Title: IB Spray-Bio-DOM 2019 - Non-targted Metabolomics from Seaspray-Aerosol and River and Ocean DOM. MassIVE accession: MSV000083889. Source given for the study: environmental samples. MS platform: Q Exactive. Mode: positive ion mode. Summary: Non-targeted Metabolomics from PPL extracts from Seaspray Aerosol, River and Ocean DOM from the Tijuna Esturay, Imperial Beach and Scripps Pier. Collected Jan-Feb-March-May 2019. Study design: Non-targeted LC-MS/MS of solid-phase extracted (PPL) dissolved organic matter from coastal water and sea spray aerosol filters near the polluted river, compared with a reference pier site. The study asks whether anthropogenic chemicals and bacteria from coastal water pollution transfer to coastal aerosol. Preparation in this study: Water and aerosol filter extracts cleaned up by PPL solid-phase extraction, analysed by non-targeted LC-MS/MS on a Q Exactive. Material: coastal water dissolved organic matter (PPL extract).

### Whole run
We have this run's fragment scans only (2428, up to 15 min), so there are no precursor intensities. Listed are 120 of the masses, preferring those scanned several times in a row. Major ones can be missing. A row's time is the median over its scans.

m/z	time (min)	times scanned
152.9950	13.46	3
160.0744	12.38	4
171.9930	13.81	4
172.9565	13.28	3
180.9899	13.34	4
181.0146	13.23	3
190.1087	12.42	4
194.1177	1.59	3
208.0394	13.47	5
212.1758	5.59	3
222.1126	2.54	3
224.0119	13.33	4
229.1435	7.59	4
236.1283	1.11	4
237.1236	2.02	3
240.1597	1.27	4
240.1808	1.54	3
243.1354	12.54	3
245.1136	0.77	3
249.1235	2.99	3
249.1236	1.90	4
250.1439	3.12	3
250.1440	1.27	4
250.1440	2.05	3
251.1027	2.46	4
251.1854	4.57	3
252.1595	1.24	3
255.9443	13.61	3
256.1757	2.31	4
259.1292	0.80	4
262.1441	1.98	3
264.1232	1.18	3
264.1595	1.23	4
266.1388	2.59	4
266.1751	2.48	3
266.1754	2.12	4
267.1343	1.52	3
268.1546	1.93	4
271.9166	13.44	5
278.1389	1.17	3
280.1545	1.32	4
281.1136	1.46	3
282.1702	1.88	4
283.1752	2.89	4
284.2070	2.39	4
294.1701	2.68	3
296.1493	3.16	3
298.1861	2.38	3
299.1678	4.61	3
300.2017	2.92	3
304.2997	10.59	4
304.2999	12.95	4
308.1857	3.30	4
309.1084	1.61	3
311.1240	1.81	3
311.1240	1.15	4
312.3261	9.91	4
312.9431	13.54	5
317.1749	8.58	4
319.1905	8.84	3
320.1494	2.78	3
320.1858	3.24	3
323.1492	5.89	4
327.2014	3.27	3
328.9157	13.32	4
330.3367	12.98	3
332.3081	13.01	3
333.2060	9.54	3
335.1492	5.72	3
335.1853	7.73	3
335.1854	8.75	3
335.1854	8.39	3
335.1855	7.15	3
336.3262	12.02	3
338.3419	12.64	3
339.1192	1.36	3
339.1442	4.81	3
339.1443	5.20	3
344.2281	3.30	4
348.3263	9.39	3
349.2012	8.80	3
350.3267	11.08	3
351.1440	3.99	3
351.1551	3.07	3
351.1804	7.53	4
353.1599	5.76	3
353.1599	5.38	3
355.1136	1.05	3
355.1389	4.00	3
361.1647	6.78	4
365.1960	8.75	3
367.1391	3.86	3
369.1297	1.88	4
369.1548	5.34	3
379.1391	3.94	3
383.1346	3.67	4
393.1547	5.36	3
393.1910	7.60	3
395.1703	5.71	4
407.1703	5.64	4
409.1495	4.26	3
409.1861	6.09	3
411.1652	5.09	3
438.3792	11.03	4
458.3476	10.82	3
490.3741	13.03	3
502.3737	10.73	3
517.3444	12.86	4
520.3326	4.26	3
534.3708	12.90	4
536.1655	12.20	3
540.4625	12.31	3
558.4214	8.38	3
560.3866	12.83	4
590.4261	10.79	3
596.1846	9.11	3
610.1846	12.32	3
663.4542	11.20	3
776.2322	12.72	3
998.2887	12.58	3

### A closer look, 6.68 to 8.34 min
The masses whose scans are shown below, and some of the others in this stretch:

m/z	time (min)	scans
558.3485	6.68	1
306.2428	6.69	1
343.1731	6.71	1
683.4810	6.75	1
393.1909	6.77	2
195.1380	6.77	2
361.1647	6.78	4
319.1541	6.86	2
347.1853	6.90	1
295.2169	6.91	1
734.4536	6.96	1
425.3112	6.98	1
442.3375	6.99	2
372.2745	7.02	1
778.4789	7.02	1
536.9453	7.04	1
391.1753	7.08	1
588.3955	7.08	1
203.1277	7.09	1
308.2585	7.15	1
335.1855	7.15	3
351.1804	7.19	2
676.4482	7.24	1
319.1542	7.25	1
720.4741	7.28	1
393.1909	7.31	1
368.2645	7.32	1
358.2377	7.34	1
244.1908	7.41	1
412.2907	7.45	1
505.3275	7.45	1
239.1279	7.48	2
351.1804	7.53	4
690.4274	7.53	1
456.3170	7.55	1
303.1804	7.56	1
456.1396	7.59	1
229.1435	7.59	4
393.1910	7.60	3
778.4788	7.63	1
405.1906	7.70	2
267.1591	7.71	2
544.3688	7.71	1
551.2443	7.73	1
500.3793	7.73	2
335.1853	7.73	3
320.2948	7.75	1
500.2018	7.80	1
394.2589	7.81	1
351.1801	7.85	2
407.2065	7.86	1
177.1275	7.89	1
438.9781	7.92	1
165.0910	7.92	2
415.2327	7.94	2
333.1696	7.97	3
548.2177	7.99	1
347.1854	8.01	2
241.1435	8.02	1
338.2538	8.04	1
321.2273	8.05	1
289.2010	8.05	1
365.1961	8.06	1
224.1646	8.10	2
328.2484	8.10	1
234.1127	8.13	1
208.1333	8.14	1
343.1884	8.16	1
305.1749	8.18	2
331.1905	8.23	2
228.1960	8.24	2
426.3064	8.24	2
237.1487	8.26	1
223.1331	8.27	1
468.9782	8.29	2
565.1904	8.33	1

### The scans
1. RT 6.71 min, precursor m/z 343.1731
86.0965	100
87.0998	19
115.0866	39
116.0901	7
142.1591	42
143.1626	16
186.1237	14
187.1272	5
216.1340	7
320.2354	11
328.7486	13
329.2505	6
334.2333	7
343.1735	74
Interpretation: Small ions: 142.1591 C9H20N+, 115.0866 C5H11N2O+, 86.0965 C5H12N+. No formula scored well. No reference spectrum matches.

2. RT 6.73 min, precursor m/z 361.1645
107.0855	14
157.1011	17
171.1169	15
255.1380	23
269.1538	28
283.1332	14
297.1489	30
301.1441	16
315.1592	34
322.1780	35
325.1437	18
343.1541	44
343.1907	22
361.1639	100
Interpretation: Ion C20H25O6+, likely [M+H]+ of C20H24O6; structure open. Estimated probability 0.85.
Annotated peaks:
- m/z 361.1639 C20H25O6+ precursor
- m/z 343.1541 C20H23O5+
- m/z 325.1437 C20H21O4+
- m/z 315.1592 C19H23O4+
- m/z 301.1441 C18H21O4+
- m/z 297.1489 C19H21O3+
- m/z 283.1332 C18H19O3+
- m/z 269.1538 C18H21O2+
- m/z 255.1380 C17H19O2+
- m/z 171.1169 C13H15+
- m/z 157.1011 C12H13+
- m/z 107.0855 C8H11+

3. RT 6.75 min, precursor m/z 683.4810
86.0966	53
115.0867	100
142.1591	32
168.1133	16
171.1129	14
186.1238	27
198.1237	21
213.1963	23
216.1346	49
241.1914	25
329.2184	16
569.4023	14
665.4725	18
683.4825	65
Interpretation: Small ions: 171.1129 C8H15N2O2+, 168.1133 C8H14N3O+, 142.1591 C9H20N+, 115.0867 C5H11N2O+, 86.0966 C5H12N+. No formula scored well. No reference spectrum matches.

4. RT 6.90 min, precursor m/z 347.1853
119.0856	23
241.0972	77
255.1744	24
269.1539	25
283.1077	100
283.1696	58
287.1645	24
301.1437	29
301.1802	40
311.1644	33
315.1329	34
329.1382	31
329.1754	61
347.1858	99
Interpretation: Composition C20H27O5+; not identified further. Estimated probability 1.00.
Annotated peaks:
- m/z 347.1858 C20H27O5+ precursor
- m/z 329.1754 C20H25O4+
- m/z 311.1644 C20H23O3+
- m/z 301.1802 C19H25O3+
- m/z 301.1437 C18H21O4+
- m/z 287.1645 C18H23O3+
- m/z 283.1696 C19H23O2+
- m/z 269.1539 C18H21O2+
- m/z 255.1744 C18H23O+
- m/z 119.0856 C9H11+

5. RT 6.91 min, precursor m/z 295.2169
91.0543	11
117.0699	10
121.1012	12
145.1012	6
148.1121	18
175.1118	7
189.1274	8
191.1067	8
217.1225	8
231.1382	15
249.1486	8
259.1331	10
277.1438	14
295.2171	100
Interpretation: Tentative composition C20H27N2+.

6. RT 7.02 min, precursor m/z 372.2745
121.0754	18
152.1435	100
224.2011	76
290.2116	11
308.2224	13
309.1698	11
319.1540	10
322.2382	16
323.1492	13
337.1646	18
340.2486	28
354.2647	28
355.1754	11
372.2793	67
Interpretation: Mass differences fit H2O to 354.2647, CH4O to 340.2486. Candidate ion formulas, none certain: C20H38NO5+ 0.93. The first would be C20H37NO5 as [M+H]+. Under C20H38NO5+: fragment formulas: 354.2647 C20H36NO4+, 340.2486 C19H34NO4+, 322.2382 C19H32NO3+, 308.2224 C18H30NO3+, 290.2116 C18H28NO2+, 224.2011 C14H26NO+, 152.1435 C10H18N+. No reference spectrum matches.

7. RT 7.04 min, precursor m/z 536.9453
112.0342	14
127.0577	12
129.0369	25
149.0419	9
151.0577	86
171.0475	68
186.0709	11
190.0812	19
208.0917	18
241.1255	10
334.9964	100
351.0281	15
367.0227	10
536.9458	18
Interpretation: No formula scored well. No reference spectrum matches.

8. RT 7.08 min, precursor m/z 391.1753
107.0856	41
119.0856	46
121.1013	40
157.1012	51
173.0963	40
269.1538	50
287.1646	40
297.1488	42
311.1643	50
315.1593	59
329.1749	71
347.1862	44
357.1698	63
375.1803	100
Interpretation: Composition C21H27O7+; not identified further. Estimated probability 0.96.
Annotated peaks:
- m/z 347.1862 C20H27O5+
- m/z 329.1749 C20H25O4+
- m/z 315.1593 C19H23O4+
- m/z 311.1643 C20H23O3+
- m/z 297.1488 C19H21O3+
- m/z 287.1646 C18H23O3+
- m/z 269.1538 C18H21O2+
- m/z 173.0963 C12H13O+
- m/z 157.1012 C12H13+
- m/z 121.1013 C9H13+
- m/z 119.0856 C9H11+
- m/z 107.0856 C8H11+

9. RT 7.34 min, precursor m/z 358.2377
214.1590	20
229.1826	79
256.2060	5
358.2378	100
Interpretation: Candidate ion formulas, none certain: C22H32NO3+ 0.68. The first would be C22H31NO3 as [M+H]+. Under C22H32NO3+: assigned ions: 256.2060 C18H26N+, 214.1590 C15H20N+. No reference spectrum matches.

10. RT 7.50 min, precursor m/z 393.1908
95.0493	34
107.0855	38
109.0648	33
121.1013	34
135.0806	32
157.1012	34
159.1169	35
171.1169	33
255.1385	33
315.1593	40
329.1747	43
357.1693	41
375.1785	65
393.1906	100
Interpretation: Ion C21H29O7+, likely [M+H]+ of C21H28O7; structure open. Estimated probability 0.89.
Annotated peaks:
- m/z 393.1906 C21H29O7+ precursor
- m/z 357.1693 C21H25O5+
- m/z 329.1747 C20H25O4+
- m/z 315.1593 C19H23O4+
- m/z 255.1385 C17H19O2+
- m/z 171.1169 C13H15+
- m/z 159.1169 C12H15+
- m/z 157.1012 C12H13+
- m/z 135.0806 C9H11O+
- m/z 121.1013 C9H13+
- m/z 109.0648 C7H9O+
- m/z 107.0855 C8H11+
- m/z 95.0493 C6H7O+

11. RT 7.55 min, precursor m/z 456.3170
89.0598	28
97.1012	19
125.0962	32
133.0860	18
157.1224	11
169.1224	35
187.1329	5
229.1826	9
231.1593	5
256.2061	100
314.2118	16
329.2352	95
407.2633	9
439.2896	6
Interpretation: Composition C21H46NO9+; not identified further. A better scan would help confirm this.

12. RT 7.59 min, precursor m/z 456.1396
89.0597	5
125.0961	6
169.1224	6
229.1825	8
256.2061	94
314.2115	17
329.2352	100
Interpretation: Small ions: 169.1224 C10H17O2+, 125.0961 C8H13O+. No formula scored well. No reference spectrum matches.

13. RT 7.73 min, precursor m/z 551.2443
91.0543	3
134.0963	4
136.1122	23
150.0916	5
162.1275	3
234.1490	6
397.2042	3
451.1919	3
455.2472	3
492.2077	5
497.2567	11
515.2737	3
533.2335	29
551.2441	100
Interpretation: Mass differences fit H2O to 533.2335. Small ions: 162.1275 C11H16N+, 150.0916 C9H12NO+, 136.1122 C9H14N+, 134.0963 C9H12N+, 91.0543 C7H7+. Candidate ion formulas, none certain: C29H41Cl2N2O4+ 0.19. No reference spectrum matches.

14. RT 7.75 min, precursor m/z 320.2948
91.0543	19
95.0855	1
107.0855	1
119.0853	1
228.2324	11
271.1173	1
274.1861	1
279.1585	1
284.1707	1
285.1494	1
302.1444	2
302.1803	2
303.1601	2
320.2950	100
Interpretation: Ion C21H38NO+, likely [M]+ of C21H38NO; structure open. A better scan would help confirm this. Estimated probability 0.87.
Ranked candidates for C21H38NO [M]+:
- 0.43 benzyl-(12-hydroxydodecyl)-dimethylazanium, C[N+](C)(CCCCCCCCCCCCO)Cc1ccccc1
- 0.11 benzyl-(2-hydroxydodecyl)-dimethylazanium, CCCCCCCCCCC(O)C[N+](C)(C)Cc1ccccc1
- 0.09 benzyl-(11-hydroxydodecyl)-dimethylazanium, CC(O)CCCCCCCCCC[N+](C)(C)Cc1ccccc1
- 0.37 something else
Annotated peaks:
- m/z 320.2950 C21H38NO+ precursor
- m/z 228.2324 C14H30NO+
- m/z 119.0853 C9H11+
- m/z 107.0855 C8H11+
- m/z 95.0855 C7H11+
- m/z 91.0543 C7H7+

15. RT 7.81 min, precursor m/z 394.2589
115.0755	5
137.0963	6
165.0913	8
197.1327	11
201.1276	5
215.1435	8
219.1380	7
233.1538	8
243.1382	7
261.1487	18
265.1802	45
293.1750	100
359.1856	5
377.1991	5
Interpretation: Candidate ion formulas, none certain: C22H36NO5+ 0.83. Under C22H36NO5+: fragments: 293.1750 C17H25O4+, 265.1802 C16H25O3+, 261.1487 C16H21O3+, 233.1538 C15H21O2+, 219.1380 C14H19O2+, 215.1435 C15H19O+, 201.1276 C14H17O+, 197.1327 C15H17+, 165.0913 C10H13O2+, 137.0963 C9H13O+, 115.0755 C6H11O2+. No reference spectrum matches.

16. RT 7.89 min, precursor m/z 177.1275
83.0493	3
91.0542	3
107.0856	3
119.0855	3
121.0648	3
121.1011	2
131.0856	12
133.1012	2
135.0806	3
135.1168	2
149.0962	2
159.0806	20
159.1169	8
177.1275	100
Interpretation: Composition C12H17O+; not identified further. Estimated probability 1.00.
Annotated peaks:
- m/z 177.1275 C12H17O+ precursor
- m/z 159.1169 C12H15+
- m/z 149.0962 C10H13O+
- m/z 135.1168 C10H15+
- m/z 135.0806 C9H11O+
- m/z 133.1012 C10H13+
- m/z 131.0856 C10H11+
- m/z 121.1011 C9H13+
- m/z 121.0648 C8H9O+
- m/z 119.0855 C9H11+
- m/z 107.0856 C8H11+
- m/z 91.0542 C7H7+
- m/z 83.0493 C5H7O+

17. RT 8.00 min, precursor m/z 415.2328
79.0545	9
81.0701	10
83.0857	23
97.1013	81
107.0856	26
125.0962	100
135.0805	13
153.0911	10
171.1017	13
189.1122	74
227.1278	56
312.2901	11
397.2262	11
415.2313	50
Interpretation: Composition C21H35O8+; not identified further. Estimated probability 0.94.
Annotated peaks:
- m/z 415.2313 C21H35O8+ precursor
- m/z 227.1278 C12H19O4+
- m/z 189.1122 C9H17O4+
- m/z 171.1017 C9H15O3+
- m/z 153.0911 C9H13O2+
- m/z 135.0805 C9H11O+
- m/z 125.0962 C8H13O+
- m/z 107.0856 C8H11+
- m/z 97.1013 C7H13+
- m/z 83.0857 C6H11+
- m/z 81.0701 C6H9+
- m/z 79.0545 C6H7+

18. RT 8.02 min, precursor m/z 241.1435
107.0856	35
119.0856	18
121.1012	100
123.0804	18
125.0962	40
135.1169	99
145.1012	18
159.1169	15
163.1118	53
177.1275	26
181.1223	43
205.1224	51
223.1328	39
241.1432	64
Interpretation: Level 3: related to the [M+H]+ ion of 3-Butylidene-6,7-dihydroxy-4,5,6,7-tetrahydro-2-benzofuran-1(3H)-one, CCC=Cc1oc(O)c2c1CCC(O)C2O, with +CH4 (+16.0313 Da). Ion C13H21O4+, neutral C13H20O4. The scaffold is a hypothesis.
Annotated peaks:
- m/z 241.1432 C13H21O4+ precursor
- m/z 223.1328 C13H19O3+
- m/z 205.1224 C13H17O2+
- m/z 181.1223 C11H17O2+
- m/z 177.1275 C12H17O+
- m/z 163.1118 C11H15O+
- m/z 159.1169 C12H15+
- m/z 145.1012 C11H13+
- m/z 135.1169 C10H15+
- m/z 125.0962 C8H13O+
- m/z 123.0804 C8H11O+
- m/z 121.1012 C9H13+
- m/z 119.0856 C9H11+
- m/z 107.0856 C8H11+

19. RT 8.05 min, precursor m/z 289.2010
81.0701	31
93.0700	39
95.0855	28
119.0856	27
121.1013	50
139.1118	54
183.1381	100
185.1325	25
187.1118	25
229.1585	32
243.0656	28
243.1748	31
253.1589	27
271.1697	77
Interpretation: Tentative composition C15H29O5+. May be an in-source fragment. Estimated probability 0.75.
Annotated peaks:
- m/z 187.1118 C13H15O+
- m/z 185.1325 C14H17+
- m/z 183.1381 C11H19O2+
- m/z 139.1118 C9H15O+
- m/z 121.1013 C9H13+
- m/z 119.0856 C9H11+
- m/z 95.0855 C7H11+
- m/z 93.0700 C7H9+
- m/z 81.0701 C6H9+

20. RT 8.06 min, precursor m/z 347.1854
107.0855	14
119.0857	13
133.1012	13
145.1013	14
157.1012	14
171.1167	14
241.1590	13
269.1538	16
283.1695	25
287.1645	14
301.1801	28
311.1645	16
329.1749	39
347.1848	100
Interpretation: Composition C20H27O5+; not identified further. Estimated probability 1.00.
Annotated peaks:
- m/z 347.1848 C20H27O5+ precursor
- m/z 329.1749 C20H25O4+
- m/z 311.1645 C20H23O3+
- m/z 301.1801 C19H25O3+
- m/z 287.1645 C18H23O3+
- m/z 283.1695 C19H23O2+
- m/z 269.1538 C18H21O2+
- m/z 241.1590 C17H21O+
- m/z 171.1167 C13H15+
- m/z 157.1012 C12H13+
- m/z 145.1013 C11H13+
- m/z 133.1012 C10H13+
- m/z 119.0857 C9H11+
- m/z 107.0855 C8H11+

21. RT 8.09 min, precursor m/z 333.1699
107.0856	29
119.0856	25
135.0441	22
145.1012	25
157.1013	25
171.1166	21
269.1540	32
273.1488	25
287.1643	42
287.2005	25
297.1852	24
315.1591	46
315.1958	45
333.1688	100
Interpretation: Composition C19H25O5+; not identified further. Estimated probability 1.00.
Annotated peaks:
- m/z 333.1688 C19H25O5+ precursor
- m/z 315.1591 C19H23O4+
- m/z 287.1643 C18H23O3+
- m/z 273.1488 C17H21O3+
- m/z 269.1540 C18H21O2+
- m/z 171.1166 C13H15+
- m/z 157.1013 C12H13+
- m/z 145.1012 C11H13+
- m/z 135.0441 C8H7O2+
- m/z 119.0856 C9H11+
- m/z 107.0856 C8H11+

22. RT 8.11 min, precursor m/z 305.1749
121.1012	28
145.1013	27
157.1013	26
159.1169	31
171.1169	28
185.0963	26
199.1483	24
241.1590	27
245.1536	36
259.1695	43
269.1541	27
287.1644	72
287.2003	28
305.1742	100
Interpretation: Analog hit: parthenolide | C=C1C(=O)OC2C1CCC(C)=CCCC1(C)OC21 | [M+H]+ | delta +56.0262 | +C3H4O. Formula C18H24O4, [M+H]+. The formula is firmer than the structure.
Annotated peaks:
- m/z 305.1742 C18H25O4+ precursor
- m/z 287.1644 C18H23O3+
- m/z 269.1541 C18H21O2+
- m/z 259.1695 C17H23O2+
- m/z 245.1536 C16H21O2+
- m/z 241.1590 C17H21O+
- m/z 185.0963 C13H13O+
- m/z 171.1169 C13H15+
- m/z 159.1169 C12H15+
- m/z 157.1013 C12H13+
- m/z 145.1013 C11H13+
- m/z 121.1012 C9H13+

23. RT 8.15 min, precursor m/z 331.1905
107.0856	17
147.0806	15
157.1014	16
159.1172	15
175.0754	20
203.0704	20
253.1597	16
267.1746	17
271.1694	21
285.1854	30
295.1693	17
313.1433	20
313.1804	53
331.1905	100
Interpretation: Composition C20H27O4+; not identified further. Estimated probability 1.00.
Annotated peaks:
- m/z 331.1905 C20H27O4+ precursor
- m/z 313.1804 C20H25O3+
- m/z 295.1693 C20H23O2+
- m/z 285.1854 C19H25O2+
- m/z 271.1694 C18H23O2+
- m/z 267.1746 C19H23O+
- m/z 253.1597 C18H21O+
- m/z 203.0704 C12H11O3+
- m/z 175.0754 C11H11O2+
- m/z 159.1172 C12H15+
- m/z 157.1014 C12H13+
- m/z 147.0806 C10H11O+
- m/z 107.0856 C8H11+

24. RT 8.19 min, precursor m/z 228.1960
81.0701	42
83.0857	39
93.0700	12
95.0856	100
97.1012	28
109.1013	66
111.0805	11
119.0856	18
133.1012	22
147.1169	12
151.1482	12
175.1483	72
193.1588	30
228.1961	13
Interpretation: Composition C13H26NO2+; not identified further. Estimated probability 1.00.
Annotated peaks:
- m/z 228.1961 C13H26NO2+ precursor
- m/z 193.1588 C13H21O+
- m/z 175.1483 C13H19+
- m/z 151.1482 C11H19+
- m/z 147.1169 C11H15+
- m/z 133.1012 C10H13+
- m/z 119.0856 C9H11+
- m/z 111.0805 C7H11O+
- m/z 109.1013 C8H13+
- m/z 97.1012 C7H13+
- m/z 95.0856 C7H11+
- m/z 93.0700 C7H9+
- m/z 83.0857 C6H11+
- m/z 81.0701 C6H9+

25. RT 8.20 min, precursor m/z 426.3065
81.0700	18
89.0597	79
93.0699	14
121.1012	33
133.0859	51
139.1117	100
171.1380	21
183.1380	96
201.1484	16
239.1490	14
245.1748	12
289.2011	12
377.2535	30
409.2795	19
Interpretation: Ion C20H44NO8+, likely [M+NH4]+ of C20H40O8; structure open. Estimated probability 1.00.
Ranked candidates for C20H40O8 [M+NH4]+:
- 0.13 COC(=O)CCCCCCCCOCCOCCOCCOCCOCCO (in silico)
- 0.87 something else
Annotated peaks:
- m/z 409.2795 C20H41O8+
- m/z 377.2535 C19H37O7+
- m/z 239.1490 C10H23O6+
- m/z 201.1484 C11H21O3+
- m/z 183.1380 C11H19O2+
- m/z 171.1380 C10H19O2+
- m/z 139.1117 C9H15O+
- m/z 133.0859 C6H13O3+
- m/z 121.1012 C9H13+
- m/z 93.0699 C7H9+
- m/z 89.0597 C4H9O2+
- m/z 81.0700 C6H9+

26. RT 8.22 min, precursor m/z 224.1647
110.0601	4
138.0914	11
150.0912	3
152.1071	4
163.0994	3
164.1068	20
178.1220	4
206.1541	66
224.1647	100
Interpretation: Ion C13H22NO2+, likely [M+H]+ of C13H21NO2; structure open. Estimated probability 0.85.
Annotated peaks:
- m/z 224.1647 C13H22NO2+ precursor
- m/z 206.1541 C13H20NO+
- m/z 178.1220 C11H16NO+
- m/z 164.1068 C10H14NO+
- m/z 152.1071 C9H14NO+
- m/z 150.0912 C9H12NO+
- m/z 138.0914 C8H12NO+
- m/z 110.0601 C6H8NO+

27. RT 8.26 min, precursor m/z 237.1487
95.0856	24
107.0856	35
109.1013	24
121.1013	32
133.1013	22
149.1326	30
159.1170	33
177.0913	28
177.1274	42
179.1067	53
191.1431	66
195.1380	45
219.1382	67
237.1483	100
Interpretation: Ion C14H21O3+, likely [M+H]+ of C14H20O3; structure open. Estimated probability 0.77.
Annotated peaks:
- m/z 237.1483 C14H21O3+ precursor
- m/z 219.1382 C14H19O2+
- m/z 195.1380 C12H19O2+
- m/z 191.1431 C13H19O+
- m/z 179.1067 C11H15O2+
- m/z 177.1274 C12H17O+
- m/z 177.0913 C11H13O2+
- m/z 159.1170 C12H15+
- m/z 149.1326 C11H17+
- m/z 133.1013 C10H13+
- m/z 121.1013 C9H13+
- m/z 109.1013 C8H13+
- m/z 107.0856 C8H11+
- m/z 95.0856 C7H11+

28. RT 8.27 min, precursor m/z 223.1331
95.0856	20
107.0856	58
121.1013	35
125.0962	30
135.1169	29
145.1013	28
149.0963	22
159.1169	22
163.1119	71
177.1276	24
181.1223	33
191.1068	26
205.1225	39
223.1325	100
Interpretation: Composition C13H19O3+; not identified further. Estimated probability 1.00.
Annotated peaks:
- m/z 223.1325 C13H19O3+ precursor
- m/z 205.1225 C13H17O2+
- m/z 191.1068 C12H15O2+
- m/z 181.1223 C11H17O2+
- m/z 177.1276 C12H17O+
- m/z 163.1119 C11H15O+
- m/z 159.1169 C12H15+
- m/z 149.0963 C10H13O+
- m/z 145.1013 C11H13+
- m/z 135.1169 C10H15+
- m/z 125.0962 C8H13O+
- m/z 121.1013 C9H13+
- m/z 107.0856 C8H11+
- m/z 95.0856 C7H11+

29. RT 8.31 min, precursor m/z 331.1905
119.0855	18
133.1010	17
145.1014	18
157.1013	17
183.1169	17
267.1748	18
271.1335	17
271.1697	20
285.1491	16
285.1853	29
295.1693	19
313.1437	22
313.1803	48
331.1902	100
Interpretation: Composition C20H27O4+; not identified further. Estimated probability 1.00.
Annotated peaks:
- m/z 331.1902 C20H27O4+ precursor
- m/z 313.1803 C20H25O3+
- m/z 295.1693 C20H23O2+
- m/z 285.1853 C19H25O2+
- m/z 285.1491 C18H21O3+
- m/z 271.1697 C18H23O2+
- m/z 271.1335 C17H19O3+
- m/z 267.1748 C19H23O+
- m/z 183.1169 C14H15+
- m/z 157.1013 C12H13+
- m/z 145.1014 C11H13+
- m/z 133.1010 C10H13+
- m/z 119.0855 C9H11+

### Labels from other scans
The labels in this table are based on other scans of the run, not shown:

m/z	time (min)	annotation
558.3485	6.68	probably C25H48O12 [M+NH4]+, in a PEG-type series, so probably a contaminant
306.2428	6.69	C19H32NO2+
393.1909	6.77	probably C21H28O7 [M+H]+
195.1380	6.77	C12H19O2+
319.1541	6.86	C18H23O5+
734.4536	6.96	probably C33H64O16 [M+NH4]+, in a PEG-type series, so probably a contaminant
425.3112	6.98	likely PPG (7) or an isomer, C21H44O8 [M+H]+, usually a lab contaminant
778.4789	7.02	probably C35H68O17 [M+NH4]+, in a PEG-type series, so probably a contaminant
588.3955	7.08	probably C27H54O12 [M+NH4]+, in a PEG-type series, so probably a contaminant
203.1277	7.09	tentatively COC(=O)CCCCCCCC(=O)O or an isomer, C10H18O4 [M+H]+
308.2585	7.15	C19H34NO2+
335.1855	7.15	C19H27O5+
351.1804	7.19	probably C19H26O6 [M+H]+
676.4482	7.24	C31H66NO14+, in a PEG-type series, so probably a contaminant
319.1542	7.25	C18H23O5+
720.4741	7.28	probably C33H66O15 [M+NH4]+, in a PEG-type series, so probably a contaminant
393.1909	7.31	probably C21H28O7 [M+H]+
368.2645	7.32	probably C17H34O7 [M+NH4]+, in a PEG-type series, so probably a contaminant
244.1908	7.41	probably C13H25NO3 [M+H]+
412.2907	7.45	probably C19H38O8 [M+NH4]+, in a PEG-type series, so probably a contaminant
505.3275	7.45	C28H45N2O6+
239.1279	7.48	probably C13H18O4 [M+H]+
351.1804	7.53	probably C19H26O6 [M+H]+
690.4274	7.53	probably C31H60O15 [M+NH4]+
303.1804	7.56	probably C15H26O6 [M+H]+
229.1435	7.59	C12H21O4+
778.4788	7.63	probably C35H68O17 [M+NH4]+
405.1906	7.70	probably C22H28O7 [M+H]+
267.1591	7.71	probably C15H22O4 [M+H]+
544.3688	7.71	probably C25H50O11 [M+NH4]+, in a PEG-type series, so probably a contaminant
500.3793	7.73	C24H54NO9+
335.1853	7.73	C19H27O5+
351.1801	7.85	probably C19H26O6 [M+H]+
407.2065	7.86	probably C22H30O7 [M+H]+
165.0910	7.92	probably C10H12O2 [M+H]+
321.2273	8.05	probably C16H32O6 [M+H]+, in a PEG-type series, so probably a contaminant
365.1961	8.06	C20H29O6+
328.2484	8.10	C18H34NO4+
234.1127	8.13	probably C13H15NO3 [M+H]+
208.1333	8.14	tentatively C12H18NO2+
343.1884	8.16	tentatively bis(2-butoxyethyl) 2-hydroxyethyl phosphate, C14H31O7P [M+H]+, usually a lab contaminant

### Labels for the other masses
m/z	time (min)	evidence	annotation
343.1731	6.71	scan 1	no label
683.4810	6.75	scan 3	no label
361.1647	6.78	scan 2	probably C20H24O6 [M+H]+
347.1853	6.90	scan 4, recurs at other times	C20H27O5+ (perhaps background, or a peak's tail)
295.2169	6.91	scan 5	tentatively C20H27N2+
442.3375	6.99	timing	probably [M+NH4]+ of the molecule that gives 425.3112 (likely PPG (7) or an isomer), usually a lab contaminant
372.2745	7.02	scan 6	no label
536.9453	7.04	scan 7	no label
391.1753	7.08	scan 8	C21H27O7+
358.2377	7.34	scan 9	no label
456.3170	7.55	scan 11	probably C21H46NO9+, in a PEG-type series, so probably a contaminant
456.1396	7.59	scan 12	no label
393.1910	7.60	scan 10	probably C21H28O7 [M+H]+
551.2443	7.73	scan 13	no label
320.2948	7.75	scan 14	probably C21H38NO [M]+
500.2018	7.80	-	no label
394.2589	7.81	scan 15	no label
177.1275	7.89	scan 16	C12H17O+
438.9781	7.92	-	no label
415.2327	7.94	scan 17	C21H35O8+
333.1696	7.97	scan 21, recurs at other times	C19H25O5+ (perhaps background, or a peak's tail)
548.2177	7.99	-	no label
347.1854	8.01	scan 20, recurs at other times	C20H27O5+ (perhaps background, or a peak's tail)
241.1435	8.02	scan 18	probably C13H20O4 [M+H]+
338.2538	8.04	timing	probably [M+NH4]+ of the molecule that gives 321.2273 (C16H32O6), in a PEG-type series, so probably a contaminant
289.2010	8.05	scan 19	tentatively C15H29O5+
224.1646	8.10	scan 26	probably C13H21NO2 [M+H]+
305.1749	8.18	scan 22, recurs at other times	probably C18H24O4 [M+H]+ (perhaps background, or a peak's tail)
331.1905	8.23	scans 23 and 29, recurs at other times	C20H27O4+ (perhaps background, or a peak's tail)
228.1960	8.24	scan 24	C13H26NO2+
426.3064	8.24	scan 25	probably C20H40O8 [M+NH4]+, in a PEG-type series, so probably a contaminant
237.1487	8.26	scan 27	probably C14H20O3 [M+H]+
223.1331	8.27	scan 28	C13H19O3+
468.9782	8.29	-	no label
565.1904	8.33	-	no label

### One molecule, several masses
- At 6.98 min, 2 masses probably come from one molecule, likely PPG (7) or an isomer (C21H44O8), usually a lab contaminant: 425.3112 [M+H]+ and 442.3375 [M+NH4]+.
- At 8.05 min, 2 masses probably come from one molecule, C16H32O6, in a PEG-type series, so probably a contaminant: 321.2273 [M+H]+ and 338.2538 [M+NH4]+.